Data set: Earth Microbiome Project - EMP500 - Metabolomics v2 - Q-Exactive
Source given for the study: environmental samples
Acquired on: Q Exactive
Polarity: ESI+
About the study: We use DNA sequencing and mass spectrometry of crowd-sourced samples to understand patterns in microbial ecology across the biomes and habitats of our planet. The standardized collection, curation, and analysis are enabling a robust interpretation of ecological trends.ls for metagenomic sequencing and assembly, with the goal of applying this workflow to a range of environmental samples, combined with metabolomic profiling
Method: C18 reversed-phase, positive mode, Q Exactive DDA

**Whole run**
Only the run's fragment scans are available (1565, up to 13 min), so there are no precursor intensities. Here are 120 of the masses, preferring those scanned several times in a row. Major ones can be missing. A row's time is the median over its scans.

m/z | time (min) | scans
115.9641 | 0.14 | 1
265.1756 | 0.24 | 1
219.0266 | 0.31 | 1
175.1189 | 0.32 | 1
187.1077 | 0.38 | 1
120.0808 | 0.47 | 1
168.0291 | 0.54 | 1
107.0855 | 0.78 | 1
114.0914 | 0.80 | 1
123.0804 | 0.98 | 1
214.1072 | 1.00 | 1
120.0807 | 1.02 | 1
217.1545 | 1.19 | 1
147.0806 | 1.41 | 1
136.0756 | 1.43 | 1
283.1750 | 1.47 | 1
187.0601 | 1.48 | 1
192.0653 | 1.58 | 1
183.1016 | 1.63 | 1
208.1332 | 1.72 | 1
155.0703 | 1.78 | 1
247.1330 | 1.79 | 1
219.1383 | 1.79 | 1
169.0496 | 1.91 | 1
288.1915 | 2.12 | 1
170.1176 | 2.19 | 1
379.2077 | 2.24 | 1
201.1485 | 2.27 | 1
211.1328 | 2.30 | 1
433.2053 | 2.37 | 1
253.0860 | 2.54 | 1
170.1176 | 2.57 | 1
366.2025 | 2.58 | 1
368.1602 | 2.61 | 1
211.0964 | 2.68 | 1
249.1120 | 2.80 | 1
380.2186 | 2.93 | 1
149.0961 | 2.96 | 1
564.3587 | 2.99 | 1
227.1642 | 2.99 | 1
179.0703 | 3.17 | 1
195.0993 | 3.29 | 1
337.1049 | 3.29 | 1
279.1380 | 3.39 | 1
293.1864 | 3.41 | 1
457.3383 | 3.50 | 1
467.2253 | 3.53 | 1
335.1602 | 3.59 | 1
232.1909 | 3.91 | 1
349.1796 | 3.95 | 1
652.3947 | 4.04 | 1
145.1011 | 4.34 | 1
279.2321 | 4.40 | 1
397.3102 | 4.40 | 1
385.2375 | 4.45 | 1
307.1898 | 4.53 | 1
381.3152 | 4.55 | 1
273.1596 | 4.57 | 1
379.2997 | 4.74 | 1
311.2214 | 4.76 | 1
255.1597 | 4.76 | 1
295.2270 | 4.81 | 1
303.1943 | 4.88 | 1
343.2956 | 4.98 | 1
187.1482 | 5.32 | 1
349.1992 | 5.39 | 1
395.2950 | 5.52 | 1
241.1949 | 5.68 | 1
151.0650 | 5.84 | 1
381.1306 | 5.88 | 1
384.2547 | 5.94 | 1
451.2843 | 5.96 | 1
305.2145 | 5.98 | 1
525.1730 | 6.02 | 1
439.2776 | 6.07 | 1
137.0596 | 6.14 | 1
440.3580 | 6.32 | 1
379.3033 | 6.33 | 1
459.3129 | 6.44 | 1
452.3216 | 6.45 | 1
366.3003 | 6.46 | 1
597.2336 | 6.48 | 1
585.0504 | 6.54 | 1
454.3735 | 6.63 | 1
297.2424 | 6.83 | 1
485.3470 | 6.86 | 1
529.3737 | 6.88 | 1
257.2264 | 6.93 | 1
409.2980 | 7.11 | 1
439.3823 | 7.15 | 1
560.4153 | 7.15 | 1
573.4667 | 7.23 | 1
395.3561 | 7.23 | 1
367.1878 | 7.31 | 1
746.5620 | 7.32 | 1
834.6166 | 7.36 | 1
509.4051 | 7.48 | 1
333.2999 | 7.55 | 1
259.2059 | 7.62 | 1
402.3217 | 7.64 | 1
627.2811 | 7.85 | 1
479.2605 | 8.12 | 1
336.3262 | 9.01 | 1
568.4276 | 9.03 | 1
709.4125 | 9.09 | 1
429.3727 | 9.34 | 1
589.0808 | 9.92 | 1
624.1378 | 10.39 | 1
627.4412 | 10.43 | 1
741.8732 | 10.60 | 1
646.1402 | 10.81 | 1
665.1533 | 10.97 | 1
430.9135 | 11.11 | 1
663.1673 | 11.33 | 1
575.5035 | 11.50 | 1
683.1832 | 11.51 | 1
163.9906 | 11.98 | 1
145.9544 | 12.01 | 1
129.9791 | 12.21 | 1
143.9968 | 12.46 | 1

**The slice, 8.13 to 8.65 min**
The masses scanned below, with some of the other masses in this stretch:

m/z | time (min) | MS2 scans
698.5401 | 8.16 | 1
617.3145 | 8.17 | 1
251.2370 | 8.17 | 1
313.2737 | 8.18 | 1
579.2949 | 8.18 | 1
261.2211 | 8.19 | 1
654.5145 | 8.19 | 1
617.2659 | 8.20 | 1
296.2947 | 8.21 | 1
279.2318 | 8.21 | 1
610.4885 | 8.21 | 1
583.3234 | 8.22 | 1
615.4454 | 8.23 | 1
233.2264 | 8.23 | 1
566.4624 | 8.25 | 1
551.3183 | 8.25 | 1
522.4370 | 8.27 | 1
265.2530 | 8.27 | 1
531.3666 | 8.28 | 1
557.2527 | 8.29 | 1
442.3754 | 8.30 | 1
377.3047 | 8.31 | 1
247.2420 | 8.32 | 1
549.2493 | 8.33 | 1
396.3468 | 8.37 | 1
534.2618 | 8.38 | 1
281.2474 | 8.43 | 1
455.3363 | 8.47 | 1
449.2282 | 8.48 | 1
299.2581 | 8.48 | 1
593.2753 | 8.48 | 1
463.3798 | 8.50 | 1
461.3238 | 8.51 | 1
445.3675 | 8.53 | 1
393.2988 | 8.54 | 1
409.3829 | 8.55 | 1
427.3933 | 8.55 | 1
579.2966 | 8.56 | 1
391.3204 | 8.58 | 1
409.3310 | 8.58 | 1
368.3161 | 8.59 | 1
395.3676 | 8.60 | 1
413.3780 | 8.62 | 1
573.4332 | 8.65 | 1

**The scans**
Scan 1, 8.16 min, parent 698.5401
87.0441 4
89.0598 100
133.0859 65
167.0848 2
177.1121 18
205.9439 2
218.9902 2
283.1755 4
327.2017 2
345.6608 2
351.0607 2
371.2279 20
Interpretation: Likely formula C36H72O11 ([M+NH4]+, ion C36H76NO11+).
Annotated peaks: 371.2279 = C16H35O9+; 177.1121 = C8H17O4+; 133.0859 = C6H13O3+; 89.0598 = C4H9O2+

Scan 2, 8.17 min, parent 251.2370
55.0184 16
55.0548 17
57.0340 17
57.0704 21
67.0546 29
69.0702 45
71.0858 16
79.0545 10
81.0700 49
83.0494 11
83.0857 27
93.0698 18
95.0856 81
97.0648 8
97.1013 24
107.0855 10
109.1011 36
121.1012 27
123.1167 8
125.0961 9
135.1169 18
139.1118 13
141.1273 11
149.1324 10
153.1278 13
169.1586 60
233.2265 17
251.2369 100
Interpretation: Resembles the [M+H-H2O]+ spectrum of FA 18:1 (m/z 265.2526); the precursor differs by -CH2. 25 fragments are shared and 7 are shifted. That gives C17H31O+. The formula is firmer than the structure.
Annotated peaks: 251.2369 = C17H31O+ precursor; 233.2265 = C17H29+; 153.1278 = C10H17O+; 149.1324 = C11H17+; 141.1273 = C9H17O+; 139.1118 = C9H15O+; 135.1169 = C10H15+; 125.0961 = C8H13O+; 123.1167 = C9H15+; 121.1012 = C9H13+; 109.1011 = C8H13+; 107.0855 = C8H11+; 97.1013 = C7H13+; 97.0648 = C6H9O+; 95.0856 = C7H11+; 93.0698 = C7H9+; 83.0857 = C6H11+; 83.0494 = C5H7O+; 81.0700 = C6H9+; 79.0545 = C6H7+; 71.0858 = C5H11+; 69.0702 = C5H9+; 67.0546 = C5H7+; 57.0704 = C4H9+; 57.0340 = C3H5O+; 55.0548 = C4H7+

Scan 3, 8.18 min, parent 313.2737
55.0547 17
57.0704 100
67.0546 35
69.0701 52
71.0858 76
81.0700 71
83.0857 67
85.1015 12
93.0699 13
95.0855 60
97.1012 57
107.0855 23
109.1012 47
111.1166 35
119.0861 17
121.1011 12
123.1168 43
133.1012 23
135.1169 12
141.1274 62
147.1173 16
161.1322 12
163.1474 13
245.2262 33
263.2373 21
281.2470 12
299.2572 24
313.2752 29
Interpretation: Ion formula C19H37O3+; adduct and structure open.
Annotated peaks: 313.2752 = C19H37O3+ precursor; 299.2572 = C18H35O3+; 281.2470 = C18H33O2+; 263.2373 = C18H31O+; 245.2262 = C18H29+; 163.1474 = C12H19+; 161.1322 = C12H17+; 147.1173 = C11H15+; 141.1274 = C9H17O+; 135.1169 = C10H15+; 133.1012 = C10H13+; 123.1168 = C9H15+; 121.1011 = C9H13+; 119.0861 = C9H11+; 111.1166 = C8H15+; 109.1012 = C8H13+; 107.0855 = C8H11+; 97.1012 = C7H13+; 95.0855 = C7H11+; 93.0699 = C7H9+; 85.1015 = C6H13+; 83.0857 = C6H11+; 81.0700 = C6H9+; 71.0858 = C5H11+; 69.0701 = C5H9+; 67.0546 = C5H7+; 57.0704 = C4H9+; 55.0547 = C4H7+

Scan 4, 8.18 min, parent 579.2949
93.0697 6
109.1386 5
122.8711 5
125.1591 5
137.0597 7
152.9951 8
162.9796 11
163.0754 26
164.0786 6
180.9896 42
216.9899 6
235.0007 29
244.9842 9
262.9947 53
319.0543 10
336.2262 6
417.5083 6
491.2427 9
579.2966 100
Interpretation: By mass alone: 137.0597 C8H9O2+, 93.0697 C7H9+.

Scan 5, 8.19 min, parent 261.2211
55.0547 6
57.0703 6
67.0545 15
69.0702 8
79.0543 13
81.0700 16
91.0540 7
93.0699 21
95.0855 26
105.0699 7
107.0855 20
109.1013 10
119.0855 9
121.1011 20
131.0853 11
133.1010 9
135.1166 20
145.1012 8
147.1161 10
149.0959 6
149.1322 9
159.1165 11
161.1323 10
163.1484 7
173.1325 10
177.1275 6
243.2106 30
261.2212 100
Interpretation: Ion formula C18H29O+; adduct and structure open.
Annotated peaks: 261.2212 = C18H29O+ precursor; 243.2106 = C18H27+; 177.1275 = C12H17O+; 173.1325 = C13H17+; 163.1484 = C12H19+; 161.1323 = C12H17+; 159.1165 = C12H15+; 149.1322 = C11H17+; 149.0959 = C10H13O+; 147.1161 = C11H15+; 145.1012 = C11H13+; 135.1166 = C10H15+; 133.1010 = C10H13+; 131.0853 = C10H11+; 121.1011 = C9H13+; 119.0855 = C9H11+; 109.1013 = C8H13+; 107.0855 = C8H11+; 105.0699 = C8H9+; 95.0855 = C7H11+; 93.0699 = C7H9+; 91.0540 = C7H7+; 81.0700 = C6H9+; 79.0543 = C6H7+; 69.0702 = C5H9+; 67.0545 = C5H7+; 57.0703 = C4H9+; 55.0547 = C4H7+

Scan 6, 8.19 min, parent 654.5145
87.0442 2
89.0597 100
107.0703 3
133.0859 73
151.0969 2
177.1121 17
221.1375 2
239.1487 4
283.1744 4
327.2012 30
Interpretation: Likely formula C34H68O10 ([M+NH4]+, ion C34H72NO10+).
Annotated peaks: 327.2012 = C14H31O8+

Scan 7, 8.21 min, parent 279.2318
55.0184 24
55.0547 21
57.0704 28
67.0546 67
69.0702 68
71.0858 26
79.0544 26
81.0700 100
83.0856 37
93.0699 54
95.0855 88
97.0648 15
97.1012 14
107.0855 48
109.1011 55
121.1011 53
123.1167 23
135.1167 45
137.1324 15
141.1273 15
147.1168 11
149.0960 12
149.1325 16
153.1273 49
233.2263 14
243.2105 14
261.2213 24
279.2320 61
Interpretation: Ion formula C18H31O2+; adduct and structure open. Likely class: Fatty Acyls.
Annotated peaks: 279.2320 = C18H31O2+ precursor; 261.2213 = C18H29O+; 243.2105 = C18H27+; 233.2263 = C17H29+; 153.1273 = C10H17O+; 149.1325 = C11H17+; 149.0960 = C10H13O+; 147.1168 = C11H15+; 141.1273 = C9H17O+; 137.1324 = C10H17+; 135.1167 = C10H15+; 123.1167 = C9H15+; 121.1011 = C9H13+; 109.1011 = C8H13+; 107.0855 = C8H11+; 97.1012 = C7H13+; 97.0648 = C6H9O+; 95.0855 = C7H11+; 93.0699 = C7H9+; 83.0856 = C6H11+; 81.0700 = C6H9+; 79.0544 = C6H7+; 71.0858 = C5H11+; 69.0702 = C5H9+; 67.0546 = C5H7+; 57.0704 = C4H9+; 55.0547 = C4H7+; 55.0184 = C3H3O+

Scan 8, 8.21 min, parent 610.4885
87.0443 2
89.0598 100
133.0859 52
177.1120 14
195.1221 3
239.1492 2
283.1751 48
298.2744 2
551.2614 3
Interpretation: Ion formula probably C32H68NO9+.
Annotated peaks: 283.1751 = C12H27O7+

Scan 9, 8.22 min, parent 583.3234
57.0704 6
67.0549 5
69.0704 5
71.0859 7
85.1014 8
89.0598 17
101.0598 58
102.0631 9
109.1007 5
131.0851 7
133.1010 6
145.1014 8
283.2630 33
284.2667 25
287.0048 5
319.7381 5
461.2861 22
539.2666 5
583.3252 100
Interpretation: By mass alone: 145.1014 C11H13+, 133.1010 C10H13+, 131.0851 C10H11+, 109.1007 C8H13+, 101.0598 C5H9O2+, 89.0598 C4H9O2+, 85.1014 C6H13+, 71.0859 C5H11+, 69.0704 C5H9+, 57.0704 C4H9+. Often a marker: 89.0598 (polyethylene glycol unit); isomers are possible.

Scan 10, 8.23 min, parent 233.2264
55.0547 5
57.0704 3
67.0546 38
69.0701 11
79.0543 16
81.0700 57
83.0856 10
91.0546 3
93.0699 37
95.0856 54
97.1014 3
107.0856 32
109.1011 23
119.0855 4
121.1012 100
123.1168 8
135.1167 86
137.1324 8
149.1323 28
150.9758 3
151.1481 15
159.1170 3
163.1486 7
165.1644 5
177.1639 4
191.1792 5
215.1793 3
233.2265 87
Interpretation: Ion formula C17H29+; adduct and structure open.
Annotated peaks: 233.2265 = C17H29+ precursor; 191.1792 = C14H23+; 165.1644 = C12H21+; 163.1486 = C12H19+; 151.1481 = C11H19+; 149.1323 = C11H17+; 137.1324 = C10H17+; 135.1167 = C10H15+; 123.1168 = C9H15+; 121.1012 = C9H13+; 119.0855 = C9H11+; 109.1011 = C8H13+; 107.0856 = C8H11+; 95.0856 = C7H11+; 93.0699 = C7H9+; 83.0856 = C6H11+; 81.0700 = C6H9+; 79.0543 = C6H7+; 69.0701 = C5H9+; 67.0546 = C5H7+; 55.0547 = C4H7+

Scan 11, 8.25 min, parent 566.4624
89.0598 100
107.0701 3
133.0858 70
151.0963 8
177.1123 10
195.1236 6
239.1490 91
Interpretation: Likely formula C30H60O8 ([M+NH4]+, ion C30H64NO8+).
Annotated peaks: 239.1490 = C10H23O6+; 195.1236 = C8H19O5+; 151.0963 = C6H15O4+

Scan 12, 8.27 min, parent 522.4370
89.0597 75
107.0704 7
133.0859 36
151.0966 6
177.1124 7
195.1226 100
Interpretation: Tentative formulas, best first: C28H60NO7+, score 0.85. The first would be C28H56O7 as [M+NH4]+. Assuming C28H60NO7+: fragment formulas: 195.1226 C8H19O5+, 151.0966 C6H15O4+, 107.0704 C4H11O3+.

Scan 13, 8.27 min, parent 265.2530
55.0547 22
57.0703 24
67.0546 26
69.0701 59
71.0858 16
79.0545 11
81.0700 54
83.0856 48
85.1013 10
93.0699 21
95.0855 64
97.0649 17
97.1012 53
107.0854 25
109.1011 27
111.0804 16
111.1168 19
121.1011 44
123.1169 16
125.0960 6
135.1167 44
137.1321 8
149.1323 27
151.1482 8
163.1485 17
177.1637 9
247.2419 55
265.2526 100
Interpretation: Ion formula C18H33O+; adduct and structure open.
Annotated peaks: 265.2526 = C18H33O+ precursor; 247.2419 = C18H31+; 177.1637 = C13H21+; 163.1485 = C12H19+; 151.1482 = C11H19+; 149.1323 = C11H17+; 137.1321 = C10H17+; 135.1167 = C10H15+; 125.0960 = C8H13O+; 123.1169 = C9H15+; 121.1011 = C9H13+; 111.1168 = C8H15+; 111.0804 = C7H11O+; 109.1011 = C8H13+; 107.0854 = C8H11+; 97.1012 = C7H13+; 97.0649 = C6H9O+; 95.0855 = C7H11+; 93.0699 = C7H9+; 85.1013 = C6H13+; 83.0856 = C6H11+; 81.0700 = C6H9+; 79.0545 = C6H7+; 71.0858 = C5H11+; 69.0701 = C5H9+; 67.0546 = C5H7+; 57.0703 = C4H9+; 55.0547 = C4H7+

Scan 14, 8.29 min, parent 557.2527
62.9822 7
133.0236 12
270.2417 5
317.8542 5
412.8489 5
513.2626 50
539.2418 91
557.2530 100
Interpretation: Neutral losses: H2O to 539.2418, CO2 to 513.2626.

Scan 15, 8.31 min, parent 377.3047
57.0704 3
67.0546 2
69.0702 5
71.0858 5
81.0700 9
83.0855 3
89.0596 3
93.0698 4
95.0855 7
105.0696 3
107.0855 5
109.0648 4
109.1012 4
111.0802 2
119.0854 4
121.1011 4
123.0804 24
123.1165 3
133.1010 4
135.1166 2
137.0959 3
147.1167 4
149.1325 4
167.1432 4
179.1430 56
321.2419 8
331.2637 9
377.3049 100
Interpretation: Likely formula C24H40O3 ([M+H]+, ion C24H41O3+).
Ranked candidates for C24H40O3 [M+H]+: CCCCCc1oc(C=CCCCCCCCCC(=O)OCC)c(C)c1C (in silico) (0.16); none of these (0.84)
Annotated peaks: 377.3049 = C24H41O3+ precursor; 331.2637 = C22H35O2+; 321.2419 = C20H33O3+; 179.1430 = C12H19O+; 167.1432 = C11H19O+; 149.1325 = C11H17+; 147.1167 = C11H15+; 137.0959 = C9H13O+; 135.1166 = C10H15+; 133.1010 = C10H13+; 123.1165 = C9H15+; 123.0804 = C8H11O+; 121.1011 = C9H13+; 119.0854 = C9H11+; 111.0802 = C7H11O+; 109.1012 = C8H13+; 109.0648 = C7H9O+; 107.0855 = C8H11+; 105.0696 = C8H9+; 95.0855 = C7H11+; 93.0698 = C7H9+; 83.0855 = C6H11+; 81.0700 = C6H9+; 71.0858 = C5H11+; 69.0702 = C5H9+; 67.0546 = C5H7+; 57.0704 = C4H9+

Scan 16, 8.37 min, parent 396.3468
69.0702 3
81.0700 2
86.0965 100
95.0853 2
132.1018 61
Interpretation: Likely formula C24H45NO3 ([M+H]+, ion C24H46NO3+).
Annotated peaks: 132.1018 = C6H14NO2+; 86.0965 = C5H12N+

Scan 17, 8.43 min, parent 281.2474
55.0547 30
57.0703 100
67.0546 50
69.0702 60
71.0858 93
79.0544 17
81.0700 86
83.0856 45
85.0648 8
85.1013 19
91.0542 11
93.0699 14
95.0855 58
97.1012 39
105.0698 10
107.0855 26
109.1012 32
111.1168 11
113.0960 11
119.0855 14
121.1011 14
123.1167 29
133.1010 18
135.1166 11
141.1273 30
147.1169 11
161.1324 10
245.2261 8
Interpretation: Ion formula C18H33O2+; adduct and structure open.
Annotated peaks: 245.2261 = C18H29+; 147.1169 = C11H15+; 141.1273 = C9H17O+; 135.1166 = C10H15+; 133.1010 = C10H13+; 123.1167 = C9H15+; 121.1011 = C9H13+; 119.0855 = C9H11+; 113.0960 = C7H13O+; 111.1168 = C8H15+; 109.1012 = C8H13+; 107.0855 = C8H11+; 105.0698 = C8H9+; 97.1012 = C7H13+; 95.0855 = C7H11+; 93.0699 = C7H9+; 91.0542 = C7H7+; 85.1013 = C6H13+; 85.0648 = C5H9O+; 83.0856 = C6H11+; 81.0700 = C6H9+; 79.0544 = C6H7+; 71.0858 = C5H11+; 69.0702 = C5H9+; 67.0546 = C5H7+; 57.0703 = C4H9+; 55.0547 = C4H7+

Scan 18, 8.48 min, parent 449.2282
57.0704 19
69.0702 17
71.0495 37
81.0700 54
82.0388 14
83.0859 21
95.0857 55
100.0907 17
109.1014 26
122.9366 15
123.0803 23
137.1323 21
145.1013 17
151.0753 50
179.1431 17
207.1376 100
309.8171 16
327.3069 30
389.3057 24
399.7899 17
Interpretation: Tentative formulas, best first: C23H33N2O7+, score 0.42. By mass alone: 151.0753 C9H11O2+, 145.1013 C11H13+, 137.1323 C10H17+, 123.0803 C8H11O+, 109.1014 C8H13+, 95.0857 C7H11+, 83.0859 C6H11+, 81.0700 C6H9+, 71.0495 C4H7O+, 69.0702 C5H9+.

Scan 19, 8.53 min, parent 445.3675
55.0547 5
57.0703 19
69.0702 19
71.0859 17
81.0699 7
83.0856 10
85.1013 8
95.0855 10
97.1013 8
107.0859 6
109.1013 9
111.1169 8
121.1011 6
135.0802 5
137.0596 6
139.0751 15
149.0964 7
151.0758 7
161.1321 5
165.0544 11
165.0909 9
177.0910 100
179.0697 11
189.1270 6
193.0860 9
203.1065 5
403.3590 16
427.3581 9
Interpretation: Ion formula C29H49O3+; adduct and structure open. Likely class: Prenol lipids.
Annotated peaks: 427.3581 = C29H47O2+; 203.1065 = C13H15O2+; 193.0860 = C11H13O3+; 189.1270 = C13H17O+; 179.0697 = C10H11O3+; 177.0910 = C11H13O2+; 165.0909 = C10H13O2+; 165.0544 = C9H9O3+; 161.1321 = C12H17+; 151.0758 = C9H11O2+; 149.0964 = C10H13O+; 139.0751 = C8H11O2+; 137.0596 = C8H9O2+; 135.0802 = C9H11O+; 121.1011 = C9H13+; 111.1169 = C8H15+; 109.1013 = C8H13+; 107.0859 = C8H11+; 97.1013 = C7H13+; 95.0855 = C7H11+; 85.1013 = C6H13+; 83.0856 = C6H11+; 81.0699 = C6H9+; 71.0859 = C5H11+; 69.0702 = C5H9+; 57.0703 = C4H9+; 55.0547 = C4H7+

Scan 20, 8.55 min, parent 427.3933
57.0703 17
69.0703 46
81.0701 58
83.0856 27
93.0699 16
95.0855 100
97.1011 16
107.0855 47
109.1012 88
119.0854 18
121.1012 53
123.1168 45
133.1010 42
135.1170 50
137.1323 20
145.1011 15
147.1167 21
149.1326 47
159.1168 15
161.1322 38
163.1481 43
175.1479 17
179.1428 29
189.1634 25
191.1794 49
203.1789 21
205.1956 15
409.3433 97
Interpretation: Likely formula C30H50O ([M+H]+, ion C30H51O+).
Ranked candidates for C30H50O [M+H]+: Friedelin, CC1C(=O)CCC2C1(C)CCC1C2(C)CCC2(C)C3CC(C)(C)CCC3(C)CCC12C (0.48); Germanicol, CC1(C)C=C2C3CCC4C5(C)CCC(O)C(C)(C)C5CCC4(C)C3(C)CCC2(C)CC1 (0.08); CC1C(=O)CCC2C1(C)CCC1(C)C3(C)CCC4(C)CCC(C)(C)CC4C3CCC21C (0.05); CC1CC(C)(C)CC2C1CCC1(C)C3CCC4(C)C(C)C(=O)CCC4C3(C)CCC21C (0.03); none of these (0.36)
Annotated peaks: 205.1956 = C15H25+; 203.1789 = C15H23+; 191.1794 = C14H23+; 189.1634 = C14H21+; 179.1428 = C12H19O+; 175.1479 = C13H19+; 163.1481 = C12H19+; 161.1322 = C12H17+; 159.1168 = C12H15+; 149.1326 = C11H17+; 147.1167 = C11H15+; 145.1011 = C11H13+; 137.1323 = C10H17+; 135.1170 = C10H15+; 133.1010 = C10H13+; 123.1168 = C9H15+; 121.1012 = C9H13+; 119.0854 = C9H11+; 109.1012 = C8H13+; 107.0855 = C8H11+; 97.1011 = C7H13+; 95.0855 = C7H11+; 93.0699 = C7H9+; 83.0856 = C6H11+; 81.0701 = C6H9+; 69.0703 = C5H9+; 57.0703 = C4H9+

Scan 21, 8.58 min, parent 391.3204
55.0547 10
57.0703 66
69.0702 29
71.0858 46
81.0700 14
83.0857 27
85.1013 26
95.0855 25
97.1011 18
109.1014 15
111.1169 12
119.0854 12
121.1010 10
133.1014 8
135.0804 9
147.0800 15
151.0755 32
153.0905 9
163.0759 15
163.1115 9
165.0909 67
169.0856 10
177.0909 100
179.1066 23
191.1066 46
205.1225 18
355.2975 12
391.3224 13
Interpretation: Ion formula probably C25H43O3+.
Annotated peaks: 391.3224 = C25H43O3+ precursor; 205.1225 = C13H17O2+; 191.1066 = C12H15O2+; 179.1066 = C11H15O2+; 177.0909 = C11H13O2+; 169.0856 = C9H13O3+; 165.0909 = C10H13O2+; 163.1115 = C11H15O+; 163.0759 = C10H11O2+; 153.0905 = C9H13O2+; 151.0755 = C9H11O2+; 147.0800 = C10H11O+; 135.0804 = C9H11O+; 133.1014 = C10H13+; 121.1010 = C9H13+; 119.0854 = C9H11+; 111.1169 = C8H15+; 109.1014 = C8H13+; 97.1011 = C7H13+; 95.0855 = C7H11+; 85.1013 = C6H13+; 83.0857 = C6H11+; 81.0700 = C6H9+; 71.0858 = C5H11+; 69.0702 = C5H9+; 57.0703 = C4H9+; 55.0547 = C4H7+

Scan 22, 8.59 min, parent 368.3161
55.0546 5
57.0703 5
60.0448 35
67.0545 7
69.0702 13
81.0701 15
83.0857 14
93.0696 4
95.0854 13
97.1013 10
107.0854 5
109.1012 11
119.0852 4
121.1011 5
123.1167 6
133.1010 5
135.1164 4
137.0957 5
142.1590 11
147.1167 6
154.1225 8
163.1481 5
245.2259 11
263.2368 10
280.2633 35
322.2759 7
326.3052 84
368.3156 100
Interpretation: Ion formula probably C22H42NO3+.
Annotated peaks: 368.3156 = C22H42NO3+ precursor; 326.3052 = C20H40NO2+; 280.2633 = C18H34NO+; 263.2368 = C18H31O+; 163.1481 = C12H19+; 154.1225 = C9H16NO+; 147.1167 = C11H15+; 142.1590 = C9H20N+; 137.0957 = C9H13O+; 135.1164 = C10H15+; 133.1010 = C10H13+; 123.1167 = C9H15+; 121.1011 = C9H13+; 119.0852 = C9H11+; 109.1012 = C8H13+; 107.0854 = C8H11+; 97.1013 = C7H13+; 95.0854 = C7H11+; 93.0696 = C7H9+; 83.0857 = C6H11+; 81.0701 = C6H9+; 69.0702 = C5H9+; 67.0545 = C5H7+; 60.0448 = C2H6NO+; 57.0703 = C4H9+; 55.0546 = C4H7+

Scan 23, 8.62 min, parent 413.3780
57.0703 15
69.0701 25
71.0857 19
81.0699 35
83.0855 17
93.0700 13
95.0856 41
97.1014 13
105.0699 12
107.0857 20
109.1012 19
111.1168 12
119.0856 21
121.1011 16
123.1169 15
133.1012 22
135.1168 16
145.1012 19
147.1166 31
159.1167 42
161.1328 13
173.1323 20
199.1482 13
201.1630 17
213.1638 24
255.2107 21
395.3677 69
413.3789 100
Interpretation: Ion formula C29H49O+; adduct and structure open. Likely class: Steroids and steroid derivatives.
Annotated peaks: 413.3789 = C29H49O+ precursor; 395.3677 = C29H47+; 255.2107 = C19H27+; 213.1638 = C16H21+; 201.1630 = C15H21+; 199.1482 = C15H19+; 173.1323 = C13H17+; 161.1328 = C12H17+; 159.1167 = C12H15+; 147.1166 = C11H15+; 145.1012 = C11H13+; 135.1168 = C10H15+; 133.1012 = C10H13+; 123.1169 = C9H15+; 121.1011 = C9H13+; 119.0856 = C9H11+; 111.1168 = C8H15+; 109.1012 = C8H13+; 107.0857 = C8H11+; 105.0699 = C8H9+; 97.1014 = C7H13+; 95.0856 = C7H11+; 93.0700 = C7H9+; 83.0855 = C6H11+; 81.0699 = C6H9+; 71.0857 = C5H11+; 69.0701 = C5H9+; 57.0703 = C4H9+

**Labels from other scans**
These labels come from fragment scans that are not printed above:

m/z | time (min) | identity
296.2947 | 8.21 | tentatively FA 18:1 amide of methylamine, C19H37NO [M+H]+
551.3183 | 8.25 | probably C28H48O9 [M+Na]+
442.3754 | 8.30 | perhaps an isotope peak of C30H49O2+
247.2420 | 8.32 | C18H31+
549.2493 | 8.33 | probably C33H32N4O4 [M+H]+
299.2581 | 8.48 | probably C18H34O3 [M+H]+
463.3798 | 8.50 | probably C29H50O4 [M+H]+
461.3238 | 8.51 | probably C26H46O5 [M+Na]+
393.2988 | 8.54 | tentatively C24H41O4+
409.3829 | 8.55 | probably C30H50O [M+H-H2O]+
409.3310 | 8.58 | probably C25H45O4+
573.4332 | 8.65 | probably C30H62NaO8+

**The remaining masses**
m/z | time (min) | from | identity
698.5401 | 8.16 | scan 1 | probably C36H72O11 [M+NH4]+, in a PEG-type series, so probably a contaminant
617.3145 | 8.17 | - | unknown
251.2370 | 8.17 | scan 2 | C17H31O+
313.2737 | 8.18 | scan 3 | C19H37O3+
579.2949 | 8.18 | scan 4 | unknown
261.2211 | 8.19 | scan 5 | C18H29O+
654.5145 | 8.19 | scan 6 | probably C34H68O10 [M+NH4]+, in a PEG-type series, so probably a contaminant
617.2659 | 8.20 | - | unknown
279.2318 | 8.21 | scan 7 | C18H31O2+
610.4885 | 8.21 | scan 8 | tentatively C32H68NO9+, in a PEG-type series, so probably a contaminant
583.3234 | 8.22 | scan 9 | unknown
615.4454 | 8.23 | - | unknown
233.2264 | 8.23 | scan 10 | C17H29+
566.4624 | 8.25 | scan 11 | probably C30H60O8 [M+NH4]+, in a PEG-type series, so probably a contaminant
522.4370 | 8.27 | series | likely a PEG-type polymer or detergent, one of a series 44.026 Da apart in neutral mass
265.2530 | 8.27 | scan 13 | C18H33O+
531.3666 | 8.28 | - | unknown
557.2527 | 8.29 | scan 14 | unknown
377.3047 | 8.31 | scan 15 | probably C24H40O3 [M+H]+
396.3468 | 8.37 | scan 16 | probably C24H45NO3 [M+H]+
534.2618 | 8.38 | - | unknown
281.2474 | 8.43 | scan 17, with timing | probably [M+H-H2O]+ of the molecule that gives 299.2581 (C18H34O3)
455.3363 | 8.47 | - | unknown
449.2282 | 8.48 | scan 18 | unknown
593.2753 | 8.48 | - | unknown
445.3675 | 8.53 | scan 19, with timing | probably [M+H-H2O]+ of the molecule that gives 463.3798 (C29H50O4)
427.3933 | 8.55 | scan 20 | probably C30H50O [M+H]+
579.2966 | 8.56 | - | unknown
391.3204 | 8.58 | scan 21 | tentatively C25H43O3+
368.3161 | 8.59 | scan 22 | tentatively C22H42NO3+
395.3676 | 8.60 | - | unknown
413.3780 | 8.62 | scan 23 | C29H49O+

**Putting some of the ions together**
- At 8.48 min, 2 masses probably come from one molecule, C18H34O3: 299.2581 [M+H]+ and 281.2474 [M+H-H2O]+.
- At 8.50 min, 2 masses probably come from one molecule, C29H50O4: 463.3798 [M+H]+ and 445.3675 [M+H-H2O]+.